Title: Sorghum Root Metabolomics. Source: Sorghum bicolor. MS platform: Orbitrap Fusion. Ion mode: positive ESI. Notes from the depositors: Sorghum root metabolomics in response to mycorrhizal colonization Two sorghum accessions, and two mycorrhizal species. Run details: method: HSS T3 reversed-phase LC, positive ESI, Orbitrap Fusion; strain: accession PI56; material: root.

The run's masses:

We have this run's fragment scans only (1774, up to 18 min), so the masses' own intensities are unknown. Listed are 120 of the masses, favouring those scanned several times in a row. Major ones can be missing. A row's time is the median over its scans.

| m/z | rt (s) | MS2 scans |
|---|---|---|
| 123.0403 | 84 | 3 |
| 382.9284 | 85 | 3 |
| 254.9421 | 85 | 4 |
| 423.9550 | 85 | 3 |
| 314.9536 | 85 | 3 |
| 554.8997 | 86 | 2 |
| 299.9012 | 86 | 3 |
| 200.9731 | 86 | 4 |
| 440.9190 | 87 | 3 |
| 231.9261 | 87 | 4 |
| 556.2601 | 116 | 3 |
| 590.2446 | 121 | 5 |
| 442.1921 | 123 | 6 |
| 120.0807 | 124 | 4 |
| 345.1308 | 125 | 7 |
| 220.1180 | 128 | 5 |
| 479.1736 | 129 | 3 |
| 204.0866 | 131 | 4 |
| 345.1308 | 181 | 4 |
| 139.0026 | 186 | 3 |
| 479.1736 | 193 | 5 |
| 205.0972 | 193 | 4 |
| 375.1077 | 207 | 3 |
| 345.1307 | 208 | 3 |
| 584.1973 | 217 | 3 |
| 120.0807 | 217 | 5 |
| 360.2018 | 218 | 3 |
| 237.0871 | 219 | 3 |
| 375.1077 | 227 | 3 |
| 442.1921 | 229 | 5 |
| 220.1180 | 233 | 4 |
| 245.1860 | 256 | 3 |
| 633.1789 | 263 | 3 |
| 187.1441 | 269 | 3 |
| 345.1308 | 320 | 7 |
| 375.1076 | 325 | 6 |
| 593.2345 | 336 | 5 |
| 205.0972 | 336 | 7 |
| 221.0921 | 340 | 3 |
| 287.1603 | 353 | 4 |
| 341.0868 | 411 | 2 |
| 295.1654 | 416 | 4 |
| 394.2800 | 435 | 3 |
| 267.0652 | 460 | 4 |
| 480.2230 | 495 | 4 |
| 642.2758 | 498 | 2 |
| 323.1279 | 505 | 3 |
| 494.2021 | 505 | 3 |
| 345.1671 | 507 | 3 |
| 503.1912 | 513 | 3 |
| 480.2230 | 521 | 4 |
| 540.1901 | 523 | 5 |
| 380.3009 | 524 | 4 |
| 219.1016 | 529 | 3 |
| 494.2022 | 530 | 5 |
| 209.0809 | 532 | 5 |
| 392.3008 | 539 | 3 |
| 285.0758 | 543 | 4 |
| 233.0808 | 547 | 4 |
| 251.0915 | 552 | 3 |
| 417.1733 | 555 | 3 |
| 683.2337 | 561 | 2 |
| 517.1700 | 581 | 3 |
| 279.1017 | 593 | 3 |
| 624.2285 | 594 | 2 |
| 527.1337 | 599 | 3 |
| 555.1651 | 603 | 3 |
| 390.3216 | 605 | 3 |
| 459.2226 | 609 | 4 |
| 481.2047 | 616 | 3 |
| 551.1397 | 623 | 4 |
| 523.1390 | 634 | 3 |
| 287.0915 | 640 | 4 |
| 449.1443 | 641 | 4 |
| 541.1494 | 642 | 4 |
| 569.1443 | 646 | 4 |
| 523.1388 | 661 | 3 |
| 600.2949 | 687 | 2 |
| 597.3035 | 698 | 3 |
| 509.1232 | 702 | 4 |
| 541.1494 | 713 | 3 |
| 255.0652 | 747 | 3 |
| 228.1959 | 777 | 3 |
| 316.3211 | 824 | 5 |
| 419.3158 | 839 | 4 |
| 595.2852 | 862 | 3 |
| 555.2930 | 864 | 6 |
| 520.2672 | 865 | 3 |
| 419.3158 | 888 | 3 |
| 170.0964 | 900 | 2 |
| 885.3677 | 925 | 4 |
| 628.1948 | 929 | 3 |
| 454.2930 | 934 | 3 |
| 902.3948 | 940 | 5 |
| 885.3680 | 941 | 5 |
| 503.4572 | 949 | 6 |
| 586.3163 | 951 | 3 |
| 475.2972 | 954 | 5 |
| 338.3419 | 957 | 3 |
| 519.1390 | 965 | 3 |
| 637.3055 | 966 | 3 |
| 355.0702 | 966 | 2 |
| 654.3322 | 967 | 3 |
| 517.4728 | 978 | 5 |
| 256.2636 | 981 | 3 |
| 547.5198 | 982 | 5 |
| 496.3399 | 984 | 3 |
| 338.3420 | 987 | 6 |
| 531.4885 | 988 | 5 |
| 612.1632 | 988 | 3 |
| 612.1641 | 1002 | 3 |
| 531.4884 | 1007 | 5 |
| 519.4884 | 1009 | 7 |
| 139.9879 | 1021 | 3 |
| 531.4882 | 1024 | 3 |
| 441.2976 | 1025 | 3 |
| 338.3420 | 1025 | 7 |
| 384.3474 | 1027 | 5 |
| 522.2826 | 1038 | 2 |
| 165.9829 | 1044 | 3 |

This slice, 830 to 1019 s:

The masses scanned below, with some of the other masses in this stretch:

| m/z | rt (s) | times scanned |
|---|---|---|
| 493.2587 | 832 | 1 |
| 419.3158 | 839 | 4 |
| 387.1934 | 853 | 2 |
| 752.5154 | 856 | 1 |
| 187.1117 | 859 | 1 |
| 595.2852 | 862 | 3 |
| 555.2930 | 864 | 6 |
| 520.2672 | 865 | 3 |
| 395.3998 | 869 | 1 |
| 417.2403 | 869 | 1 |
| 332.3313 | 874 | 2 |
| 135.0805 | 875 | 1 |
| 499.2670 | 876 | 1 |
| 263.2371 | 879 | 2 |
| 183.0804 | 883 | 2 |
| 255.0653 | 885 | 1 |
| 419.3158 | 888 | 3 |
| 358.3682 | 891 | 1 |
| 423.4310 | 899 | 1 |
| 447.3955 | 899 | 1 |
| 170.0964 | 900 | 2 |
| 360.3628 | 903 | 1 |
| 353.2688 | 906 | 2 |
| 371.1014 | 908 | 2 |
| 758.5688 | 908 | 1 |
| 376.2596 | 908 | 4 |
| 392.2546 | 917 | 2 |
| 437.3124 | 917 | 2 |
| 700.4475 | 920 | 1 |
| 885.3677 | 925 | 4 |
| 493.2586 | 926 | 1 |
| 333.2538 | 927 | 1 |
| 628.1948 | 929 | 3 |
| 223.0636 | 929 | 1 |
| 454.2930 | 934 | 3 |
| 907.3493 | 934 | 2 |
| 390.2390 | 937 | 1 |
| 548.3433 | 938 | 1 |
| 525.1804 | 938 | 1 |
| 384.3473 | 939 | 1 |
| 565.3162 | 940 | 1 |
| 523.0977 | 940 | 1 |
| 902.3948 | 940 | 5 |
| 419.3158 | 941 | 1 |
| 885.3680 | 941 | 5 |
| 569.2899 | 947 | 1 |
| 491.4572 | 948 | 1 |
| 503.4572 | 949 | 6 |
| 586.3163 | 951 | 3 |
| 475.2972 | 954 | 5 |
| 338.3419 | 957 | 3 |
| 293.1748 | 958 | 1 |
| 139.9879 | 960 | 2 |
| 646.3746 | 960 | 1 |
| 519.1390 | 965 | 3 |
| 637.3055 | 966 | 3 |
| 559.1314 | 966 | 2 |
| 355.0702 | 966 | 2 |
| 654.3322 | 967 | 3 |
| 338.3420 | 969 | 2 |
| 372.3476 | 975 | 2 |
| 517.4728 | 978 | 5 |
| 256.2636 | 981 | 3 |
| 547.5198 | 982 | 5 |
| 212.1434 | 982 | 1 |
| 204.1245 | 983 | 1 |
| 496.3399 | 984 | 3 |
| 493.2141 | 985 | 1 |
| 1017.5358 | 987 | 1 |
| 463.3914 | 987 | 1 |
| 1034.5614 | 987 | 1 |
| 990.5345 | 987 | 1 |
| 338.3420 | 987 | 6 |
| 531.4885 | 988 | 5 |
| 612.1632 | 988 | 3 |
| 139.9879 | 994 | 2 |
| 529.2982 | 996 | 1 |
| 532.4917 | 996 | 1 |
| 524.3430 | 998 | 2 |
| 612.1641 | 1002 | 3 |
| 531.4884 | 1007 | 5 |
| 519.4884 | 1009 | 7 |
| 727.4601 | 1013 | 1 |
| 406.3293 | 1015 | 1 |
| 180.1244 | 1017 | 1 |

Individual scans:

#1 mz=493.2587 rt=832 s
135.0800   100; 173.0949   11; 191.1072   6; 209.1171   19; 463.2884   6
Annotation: Peaks explained: 209.1171 C12H17O3+, 173.0949 C12H13O+, 135.0800 C9H11O+. Likely formula C30H36O6 ([M+H]+, ion C30H37O6+). Likely class: Benzene and substituted derivatives.
Chance of each structure for C30H36O6 [M+H]+:
  C=C(C)c1ccc(OCC(O)COc2ccc(C(C)(C)c3ccc(OCC(O)CO)cc3)cc2)cc1 (in silico): 18%
  none of these: 82%

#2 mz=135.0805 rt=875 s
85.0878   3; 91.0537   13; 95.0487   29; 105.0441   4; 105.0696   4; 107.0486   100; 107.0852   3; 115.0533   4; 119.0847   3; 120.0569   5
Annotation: Fragments: 107.0486 C7H7O+, 95.0487 C6H7O+. Composition C9H11O+; not identified further. Likely class: Phenol ethers.

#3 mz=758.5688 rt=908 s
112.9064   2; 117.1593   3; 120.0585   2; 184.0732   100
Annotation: Likely formula C42H80NO8P ([M+H]+, ion C42H81NO8P+). Likely class: Glycerophospholipids.

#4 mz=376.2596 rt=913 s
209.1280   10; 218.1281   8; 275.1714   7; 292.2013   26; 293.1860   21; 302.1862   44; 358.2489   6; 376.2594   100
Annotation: Losses from the precursor: H2O to 358.2489. Assigned product ions: 302.1862 C17H24N3O2+, 293.1860 C16H25N2O3+, 292.2013 C16H26N3O2+, 218.1281 C12H16N3O+, 209.1280 C11H17N2O2+. Likely CC(C)(C)C(=O)Nc1cc(NC(=O)C(C)(C)C)cc(NC(=O)C(C)(C)C)c1 (C21H33N3O3, [M+H]+).
Chance of each structure for C21H33N3O3 [M+H]+:
  CC(C)(C)C(=O)Nc1cc(NC(=O)C(C)(C)C)cc(NC(=O)C(C)(C)C)c1: 75%
  none of these: 25%

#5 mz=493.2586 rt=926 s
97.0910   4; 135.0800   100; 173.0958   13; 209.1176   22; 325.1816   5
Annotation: Likely formula C30H36O6 ([M+H]+, ion C30H37O6+). Likely class: Benzene and substituted derivatives.
Chance of each structure for C30H36O6 [M+H]+:
  C=C(C)c1ccc(OCC(O)COc2ccc(C(C)(C)c3ccc(OCC(O)CO)cc3)cc2)cc1 (in silico): 18%
  none of these: 82%

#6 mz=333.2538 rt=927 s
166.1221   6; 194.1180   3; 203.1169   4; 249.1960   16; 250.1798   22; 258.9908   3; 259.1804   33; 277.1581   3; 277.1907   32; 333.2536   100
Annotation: Likely formula C20H32N2O2 ([M+H]+, ion C20H33N2O2+). Likely class: Benzene and substituted derivatives.
Chance of each structure for C20H32N2O2 [M+H]+:
  CC(C)(C)C(=O)Nc1cc(NC(=O)C(C)(C)C)cc(C(C)(C)C)c1 (in silico): 20%
  none of these: 80%

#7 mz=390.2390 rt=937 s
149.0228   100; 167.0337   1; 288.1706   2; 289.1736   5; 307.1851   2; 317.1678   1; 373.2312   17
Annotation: Likely formula C21H31N3O4 ([M+H]+, ion C21H32N3O4+). A better scan would help confirm this.

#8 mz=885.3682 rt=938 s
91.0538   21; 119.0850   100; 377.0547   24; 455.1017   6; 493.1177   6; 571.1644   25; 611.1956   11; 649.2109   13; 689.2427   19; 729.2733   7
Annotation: Assigned product ions: 377.0547 C14H19O8P2+, 119.0850 C9H11+. [M+H]+ of C53H58O8P2; best candidate, uncertain: CC(C)(c1ccccc1)c1ccc(OP2(=O)OCC3(CO2)COP(=O)(Oc2ccc(C(C)(C)c4ccccc4)cc2C(C)(C)c2ccccc2)OC3)c(C(C)(C)c2ccccc2)c1.
Chance of each structure for C53H58O8P2 [M+H]+:
  CC(C)(c1ccccc1)c1ccc(OP2(=O)OCC3(CO2)COP(=O)(Oc2ccc(C(C)(C)c4ccccc4)cc2C(C)(C)c2ccccc2)OC3)c(C(C)(C)c2ccccc2)c1: 58%
  none of these: 42%

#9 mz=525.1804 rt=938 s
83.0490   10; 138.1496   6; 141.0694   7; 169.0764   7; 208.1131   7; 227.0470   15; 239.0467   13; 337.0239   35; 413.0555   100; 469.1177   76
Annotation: Peaks explained: 239.0467 C11H12O4P+, 227.0470 C10H12O4P+, 141.0694 C11H9+, 83.0490 C5H7O+. Tentative composition C25H35O8P2+.

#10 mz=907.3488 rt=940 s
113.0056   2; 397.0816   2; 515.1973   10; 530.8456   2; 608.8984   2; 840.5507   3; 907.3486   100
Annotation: [M+Na]+ of C53H58O8P2; best candidate, uncertain: CC(C)(c1ccccc1)c1ccc(OP2(=O)OCC3(CO2)COP(=O)(Oc2ccc(C(C)(C)c4ccccc4)cc2C(C)(C)c2ccccc2)OC3)c(C(C)(C)c2ccccc2)c1. This ion alone may not settle the call.

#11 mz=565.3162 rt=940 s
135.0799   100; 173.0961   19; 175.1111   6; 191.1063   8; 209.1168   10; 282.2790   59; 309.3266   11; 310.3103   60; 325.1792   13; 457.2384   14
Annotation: Tentative composition C34H45O7+. A better scan would help confirm this. Some main peaks are unassigned, so the spectrum may be mixed.

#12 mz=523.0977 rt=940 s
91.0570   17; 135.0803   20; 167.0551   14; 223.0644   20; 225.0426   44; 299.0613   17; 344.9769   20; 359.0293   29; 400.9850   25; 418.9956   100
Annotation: Reads as siloxane background ion.

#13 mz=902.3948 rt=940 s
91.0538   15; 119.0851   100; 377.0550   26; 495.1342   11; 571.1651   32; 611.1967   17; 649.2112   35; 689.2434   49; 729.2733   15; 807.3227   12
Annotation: Appears at about the same time as scan 8, and together they fit one molecule, C53H58O8P2, as [M+H]+ there and [M+NH4]+ here. That would make the ion C53H62NO8P2+.

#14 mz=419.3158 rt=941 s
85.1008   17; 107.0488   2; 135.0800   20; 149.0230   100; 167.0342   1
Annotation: Likely formula C26H42O4 ([M+H]+, ion C26H43O4+). Likely class: Benzene and substituted derivatives.
Chance of each structure for C26H42O4 [M+H]+:
  Octyl decyl phthalate, CCCCCCCCCCOC(=O)c1ccccc1C(=O)OCCCCCCCC: 14%
  Diisononyl phthalate, CC(C)CCCCCCOC(=O)c1ccccc1C(=O)OCCCCCCC(C)C: 7%
  Dinonyl phthalate, CCCCCCCCCOC(=O)c1ccccc1C(=O)OCCCCCCCCC: 5%
  2-octadecoxycarbonylbenzoic acid, CCCCCCCCCCCCCCCCCCOC(=O)c1ccccc1C(=O)O: 4%
  1-O-heptyl 2-O-undecyl benzene-1,2-dicarboxylate, CCCCCCCCCCCOC(=O)c1ccccc1C(=O)OCCCCCCC: 3%
  none of these: 67%

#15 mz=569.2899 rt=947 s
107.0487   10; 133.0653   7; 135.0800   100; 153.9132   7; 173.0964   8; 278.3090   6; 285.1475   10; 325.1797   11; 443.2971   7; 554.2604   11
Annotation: Fragments: 325.1797 C21H25O3+, 285.1475 C18H21O3+, 173.0964 C12H13O+, 135.0800 C9H11O+, 133.0653 C9H9O+, 107.0487 C7H7O+. Tentatively CC(C)(c1ccc(O)cc1)c1ccc(OCC(O)COc2ccc(C(C)(C)c3ccc(OCC4CO4)cc3)cc2)cc1 or a related isomer (C36H40O6, [M+H]+). Likely class: Benzene and substituted derivatives.

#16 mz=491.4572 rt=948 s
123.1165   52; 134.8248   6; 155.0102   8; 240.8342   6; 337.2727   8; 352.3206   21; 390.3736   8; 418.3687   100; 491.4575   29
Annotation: Fragments: 352.3206 C22H42NO2+, 123.1165 C9H15+. Likely formula C31H58N2O2 ([M+H]+, ion C31H59N2O2+).

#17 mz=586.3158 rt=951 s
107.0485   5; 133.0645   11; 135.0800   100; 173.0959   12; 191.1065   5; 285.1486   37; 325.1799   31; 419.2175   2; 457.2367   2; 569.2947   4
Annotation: Comes out with scan 15, and together they fit one molecule, C36H40O6, as [M+H]+ there and [M+NH4]+ here. Fragment formulas: 285.1486 C18H21O3+, 191.1065 C12H15O2+, 173.0959 C12H13O+, 135.0800 C9H11O+, 133.0645 C9H9O+, 107.0485 C7H7O+. Tentatively CC(C)(c1ccc(O)cc1)c1ccc(OCC(O)COc2ccc(C(C)(C)c3ccc(OCC4CO4)cc3)cc2)cc1 or a related isomer (C36H40O6, [M+NH4]+). Likely class: Benzene and substituted derivatives.
Chance of each structure for C36H40O6 [M+NH4]+:
  CC(C)(c1ccc(O)cc1)c1ccc(OCC(O)COc2ccc(C(C)(C)c3ccc(OCC4CO4)cc3)cc2)cc1: 39%
  CC1(C)c2ccc(cc2)OCC(O)COc2ccc(cc2)C(C)(C)c2ccc(cc2)OCC(O)COc2ccc1cc2: 32%
  none of these: 29%

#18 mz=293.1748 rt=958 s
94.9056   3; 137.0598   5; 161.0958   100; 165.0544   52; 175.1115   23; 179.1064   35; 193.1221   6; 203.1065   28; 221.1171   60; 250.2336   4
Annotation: Composition C17H25O4+; not identified further.

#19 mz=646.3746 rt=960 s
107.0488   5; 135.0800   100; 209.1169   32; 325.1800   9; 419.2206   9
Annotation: Assigned product ions: 209.1169 C12H17O3+, 135.0800 C9H11O+. Likely formula C39H48O7 ([M+NH4]+, ion C39H52NO7+). Likely class: Benzene and substituted derivatives.
Chance of each structure for C39H48O7 [M+NH4]+:
  CC(C)OCC(O)COc1ccc(C(C)(C)c2ccc(OCC(O)COc3ccc(C(C)(C)c4ccc(O)cc4)cc3)cc2)cc1 (in silico): 14%
  CC(C)Oc1ccc(C(C)(C)c2ccc(OCC(O)COc3ccc(C(C)(C)c4ccc(OCC(O)CO)cc4)cc3)cc2)cc1 (in silico): 4%
  none of these: 82%

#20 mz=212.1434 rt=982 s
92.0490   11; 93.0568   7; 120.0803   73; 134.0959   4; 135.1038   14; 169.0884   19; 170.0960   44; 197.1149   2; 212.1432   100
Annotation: Losses from the precursor: C3H6 to 170.0960. [M+H]+ of C15H17N; best candidate, uncertain: N-phenyl-4-propan-2-ylaniline, CC(C)c1ccc(Nc2ccccc2)cc1. Likely class: Benzene and substituted derivatives.
Chance of each structure for C15H17N [M+H]+:
  N-phenyl-4-propan-2-ylaniline, CC(C)c1ccc(Nc2ccccc2)cc1: 69%
  none of these: 31%

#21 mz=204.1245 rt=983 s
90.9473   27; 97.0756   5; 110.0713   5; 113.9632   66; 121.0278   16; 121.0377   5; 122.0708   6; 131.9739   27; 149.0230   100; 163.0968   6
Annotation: Tentative composition C10H14N5+. The call may need more than this one scan. Some main peaks are unassigned, so the spectrum may be mixed.

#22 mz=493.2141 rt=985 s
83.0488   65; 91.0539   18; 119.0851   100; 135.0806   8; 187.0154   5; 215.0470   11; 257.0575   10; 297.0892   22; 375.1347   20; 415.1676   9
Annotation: Low-mass fragments fit 119.0851 C9H11+, 91.0539 C7H7+, 83.0488 C5H7O+.

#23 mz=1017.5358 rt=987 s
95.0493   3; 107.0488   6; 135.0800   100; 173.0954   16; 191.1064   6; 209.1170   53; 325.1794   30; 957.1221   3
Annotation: Low-mass fragments fit 135.0800 C9H11O+, 107.0488 C7H7O+.

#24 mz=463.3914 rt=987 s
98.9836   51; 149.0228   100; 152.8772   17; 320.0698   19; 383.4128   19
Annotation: Tentative formulas, best first: C26H56O4P+ 0.72. Top candidate: [M+H]+ of C26H55O4P.

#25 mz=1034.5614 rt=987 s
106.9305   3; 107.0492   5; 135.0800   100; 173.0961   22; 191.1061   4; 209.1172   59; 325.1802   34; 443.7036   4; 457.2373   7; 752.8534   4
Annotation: Low-mass fragments fit 135.0800 C9H11O+, 107.0492 C7H7O+.

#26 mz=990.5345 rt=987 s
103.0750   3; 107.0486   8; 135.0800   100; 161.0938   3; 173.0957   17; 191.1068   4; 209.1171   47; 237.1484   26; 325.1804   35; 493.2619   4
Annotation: Low-mass fragments fit 135.0800 C9H11O+, 107.0486 C7H7O+.

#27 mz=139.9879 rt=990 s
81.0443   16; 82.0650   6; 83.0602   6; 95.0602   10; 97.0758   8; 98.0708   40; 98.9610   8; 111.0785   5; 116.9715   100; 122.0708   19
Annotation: Unknown.

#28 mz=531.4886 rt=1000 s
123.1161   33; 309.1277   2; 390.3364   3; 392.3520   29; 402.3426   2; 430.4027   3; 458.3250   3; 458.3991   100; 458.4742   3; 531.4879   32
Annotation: Peaks explained: 458.3991 C30H52NO2+, 392.3520 C25H46NO2+, 123.1161 C9H15+. Level 4: C34H62N2O2 | [M+H]+.

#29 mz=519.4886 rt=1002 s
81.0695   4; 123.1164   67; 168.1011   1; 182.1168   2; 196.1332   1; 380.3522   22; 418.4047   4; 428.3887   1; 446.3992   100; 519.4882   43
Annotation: Fragment formulas: 446.3992 C29H52NO2+, 123.1164 C9H15+. Tentative composition C33H63N2O2+.

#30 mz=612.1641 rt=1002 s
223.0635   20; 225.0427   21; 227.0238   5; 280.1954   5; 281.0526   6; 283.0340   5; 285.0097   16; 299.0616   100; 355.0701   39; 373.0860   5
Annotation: Reads as siloxane background ion.

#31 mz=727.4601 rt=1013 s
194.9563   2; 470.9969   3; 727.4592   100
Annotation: Composition C37H68NaO12+; not identified further. This ion alone may not settle the call.

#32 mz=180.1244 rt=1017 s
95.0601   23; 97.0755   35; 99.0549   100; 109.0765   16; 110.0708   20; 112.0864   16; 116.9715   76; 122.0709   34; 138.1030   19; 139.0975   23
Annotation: Assigned ions: 139.0975 C6H11N4+, 122.0709 C6H8N3+, 97.0755 C5H9N2+. Tentative composition C8H14N5+.

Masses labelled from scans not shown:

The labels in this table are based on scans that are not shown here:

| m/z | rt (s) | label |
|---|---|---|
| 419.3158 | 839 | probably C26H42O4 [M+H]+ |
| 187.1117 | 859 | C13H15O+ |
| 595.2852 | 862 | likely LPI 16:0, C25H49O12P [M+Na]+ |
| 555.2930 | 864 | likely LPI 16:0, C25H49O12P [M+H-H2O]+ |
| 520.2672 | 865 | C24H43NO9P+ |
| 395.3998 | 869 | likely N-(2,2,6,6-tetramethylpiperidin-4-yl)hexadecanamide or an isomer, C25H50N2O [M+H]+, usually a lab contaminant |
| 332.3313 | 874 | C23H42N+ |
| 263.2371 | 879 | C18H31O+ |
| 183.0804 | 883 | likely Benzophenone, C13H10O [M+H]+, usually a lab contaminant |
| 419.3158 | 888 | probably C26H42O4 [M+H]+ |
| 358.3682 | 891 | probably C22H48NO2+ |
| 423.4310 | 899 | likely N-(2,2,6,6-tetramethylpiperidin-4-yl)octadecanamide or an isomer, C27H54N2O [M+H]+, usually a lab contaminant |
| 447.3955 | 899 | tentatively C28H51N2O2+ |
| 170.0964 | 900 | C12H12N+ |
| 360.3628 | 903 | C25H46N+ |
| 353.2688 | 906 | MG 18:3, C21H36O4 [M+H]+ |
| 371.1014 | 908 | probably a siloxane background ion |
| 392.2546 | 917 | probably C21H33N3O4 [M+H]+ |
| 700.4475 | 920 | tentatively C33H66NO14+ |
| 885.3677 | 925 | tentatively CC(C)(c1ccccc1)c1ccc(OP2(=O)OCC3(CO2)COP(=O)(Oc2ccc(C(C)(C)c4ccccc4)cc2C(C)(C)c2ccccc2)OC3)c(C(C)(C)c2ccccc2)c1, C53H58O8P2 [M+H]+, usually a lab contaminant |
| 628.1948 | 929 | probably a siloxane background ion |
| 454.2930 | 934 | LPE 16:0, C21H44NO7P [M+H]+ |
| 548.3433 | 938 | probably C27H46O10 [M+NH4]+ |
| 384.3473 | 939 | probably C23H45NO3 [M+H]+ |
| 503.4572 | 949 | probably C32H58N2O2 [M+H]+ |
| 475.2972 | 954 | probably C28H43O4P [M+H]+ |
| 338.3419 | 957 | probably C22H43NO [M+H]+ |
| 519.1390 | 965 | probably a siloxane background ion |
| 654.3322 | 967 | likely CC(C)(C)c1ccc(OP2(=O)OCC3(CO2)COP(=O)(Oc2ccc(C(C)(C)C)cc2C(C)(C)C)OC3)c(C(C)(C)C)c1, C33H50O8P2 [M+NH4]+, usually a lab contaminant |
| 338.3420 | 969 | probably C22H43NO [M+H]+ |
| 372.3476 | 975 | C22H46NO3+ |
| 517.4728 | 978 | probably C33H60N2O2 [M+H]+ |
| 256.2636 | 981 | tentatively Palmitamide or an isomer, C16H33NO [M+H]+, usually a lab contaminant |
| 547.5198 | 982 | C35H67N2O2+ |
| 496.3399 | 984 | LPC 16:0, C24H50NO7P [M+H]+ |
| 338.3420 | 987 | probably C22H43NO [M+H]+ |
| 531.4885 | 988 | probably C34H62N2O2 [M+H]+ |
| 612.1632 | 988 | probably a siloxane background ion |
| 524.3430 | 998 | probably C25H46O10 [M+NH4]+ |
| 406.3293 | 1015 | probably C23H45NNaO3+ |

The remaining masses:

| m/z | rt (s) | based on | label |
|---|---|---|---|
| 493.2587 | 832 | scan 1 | probably C30H36O6 [M+H]+ |
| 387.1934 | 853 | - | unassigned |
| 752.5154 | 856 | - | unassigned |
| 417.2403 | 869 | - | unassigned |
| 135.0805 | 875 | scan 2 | C9H11O+ |
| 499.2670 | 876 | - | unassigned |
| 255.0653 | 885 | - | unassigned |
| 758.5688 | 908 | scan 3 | probably C42H80NO8P [M+H]+ |
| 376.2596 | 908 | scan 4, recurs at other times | likely CC(C)(C)C(=O)Nc1cc(NC(=O)C(C)(C)C)cc(NC(=O)C(C)(C)C)c1, C21H33N3O3 [M+H]+, usually a lab contaminant (perhaps background, or a peak's tail) |
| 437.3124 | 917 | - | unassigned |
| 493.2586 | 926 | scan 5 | probably C30H36O6 [M+H]+ |
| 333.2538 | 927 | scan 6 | probably C20H32N2O2 [M+H]+ |
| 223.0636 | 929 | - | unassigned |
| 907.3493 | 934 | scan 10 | tentatively CC(C)(c1ccccc1)c1ccc(OP2(=O)OCC3(CO2)COP(=O)(Oc2ccc(C(C)(C)c4ccccc4)cc2C(C)(C)c2ccccc2)OC3)c(C(C)(C)c2ccccc2)c1, C53H58O8P2 [M+Na]+, usually a lab contaminant |
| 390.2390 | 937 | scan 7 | probably C21H31N3O4 [M+H]+ |
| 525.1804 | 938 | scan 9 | tentatively C25H35O8P2+ |
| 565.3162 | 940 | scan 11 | tentatively C34H45O7+ (the spectrum may be mixed) |
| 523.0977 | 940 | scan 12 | probably a siloxane background ion |
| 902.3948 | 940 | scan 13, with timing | probably [M+NH4]+ of the molecule that gives 885.3680 (C53H58O8P2), usually a lab contaminant |
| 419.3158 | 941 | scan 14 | probably C26H42O4 [M+H]+ |
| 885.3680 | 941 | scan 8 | tentatively CC(C)(c1ccccc1)c1ccc(OP2(=O)OCC3(CO2)COP(=O)(Oc2ccc(C(C)(C)c4ccccc4)cc2C(C)(C)c2ccccc2)OC3)c(C(C)(C)c2ccccc2)c1, C53H58O8P2 [M+H]+, usually a lab contaminant |
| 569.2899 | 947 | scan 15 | tentatively CC(C)(c1ccc(O)cc1)c1ccc(OCC(O)COc2ccc(C(C)(C)c3ccc(OCC4CO4)cc3)cc2)cc1 or an isomer, C36H40O6 [M+H]+, usually a lab contaminant |
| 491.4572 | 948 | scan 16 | probably C31H58N2O2 [M+H]+ |
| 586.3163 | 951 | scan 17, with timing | probably [M+NH4]+ of the molecule that gives 569.2899 (C36H40O6), usually a lab contaminant |
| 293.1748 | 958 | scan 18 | C17H25O4+ |
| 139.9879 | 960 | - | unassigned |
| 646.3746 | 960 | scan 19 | probably C39H48O7 [M+NH4]+ |
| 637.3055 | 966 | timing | probably [M+H]+ of the molecule that gives 654.3322 (C33H50O8P2), usually a lab contaminant |
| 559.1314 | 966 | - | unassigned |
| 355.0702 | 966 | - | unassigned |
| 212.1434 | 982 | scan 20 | tentatively N-phenyl-4-propan-2-ylaniline, C15H17N [M+H]+, usually a lab contaminant |
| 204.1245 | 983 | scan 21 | tentatively C10H14N5+ (the spectrum may be mixed) |
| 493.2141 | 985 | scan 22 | unassigned |
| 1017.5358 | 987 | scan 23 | unassigned |
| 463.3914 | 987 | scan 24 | unassigned |
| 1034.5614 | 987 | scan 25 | unassigned |
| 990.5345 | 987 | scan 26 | unassigned |
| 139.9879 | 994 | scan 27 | unassigned |
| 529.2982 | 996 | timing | probably [M+Na]+ of the molecule that gives 524.3430 (C25H46O10) |
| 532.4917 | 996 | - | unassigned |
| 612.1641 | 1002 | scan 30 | probably a siloxane background ion |
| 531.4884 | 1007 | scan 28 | probably C34H62N2O2 [M+H]+ |
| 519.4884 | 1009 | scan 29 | tentatively C33H63N2O2+ |
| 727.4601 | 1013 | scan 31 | probably C37H68NaO12+ |
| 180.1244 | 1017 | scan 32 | tentatively C8H14N5+ |

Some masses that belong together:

- At 941 s, 2 masses probably come from one molecule, tentatively CC(C)(c1ccccc1)c1ccc(OP2(=O)OCC3(CO2)COP(=O)(Oc2ccc(C(C)(C)c4ccccc4)cc2C(C)(C)c2ccccc2)OC3)c(C(C)(C)c2ccccc2)c1 (C53H58O8P2), usually a lab contaminant: 885.3680 [M+H]+ and 902.3948 [M+NH4]+.
- At 947 s, 2 masses probably come from one molecule, tentatively CC(C)(c1ccc(O)cc1)c1ccc(OCC(O)COc2ccc(C(C)(C)c3ccc(OCC4CO4)cc3)cc2)cc1 or an isomer (C36H40O6), usually a lab contaminant: 569.2899 [M+H]+ and 586.3163 [M+NH4]+.
- At 967 s, 2 masses probably come from one molecule, likely CC(C)(C)c1ccc(OP2(=O)OCC3(CO2)COP(=O)(Oc2ccc(C(C)(C)C)cc2C(C)(C)C)OC3)c(C(C)(C)C)c1 (C33H50O8P2), usually a lab contaminant: 654.3322 [M+NH4]+ and 637.3055 [M+H]+.
- At 998 s, 2 masses probably come from one molecule, C25H46O10: 524.3430 [M+NH4]+ and 529.2982 [M+Na]+.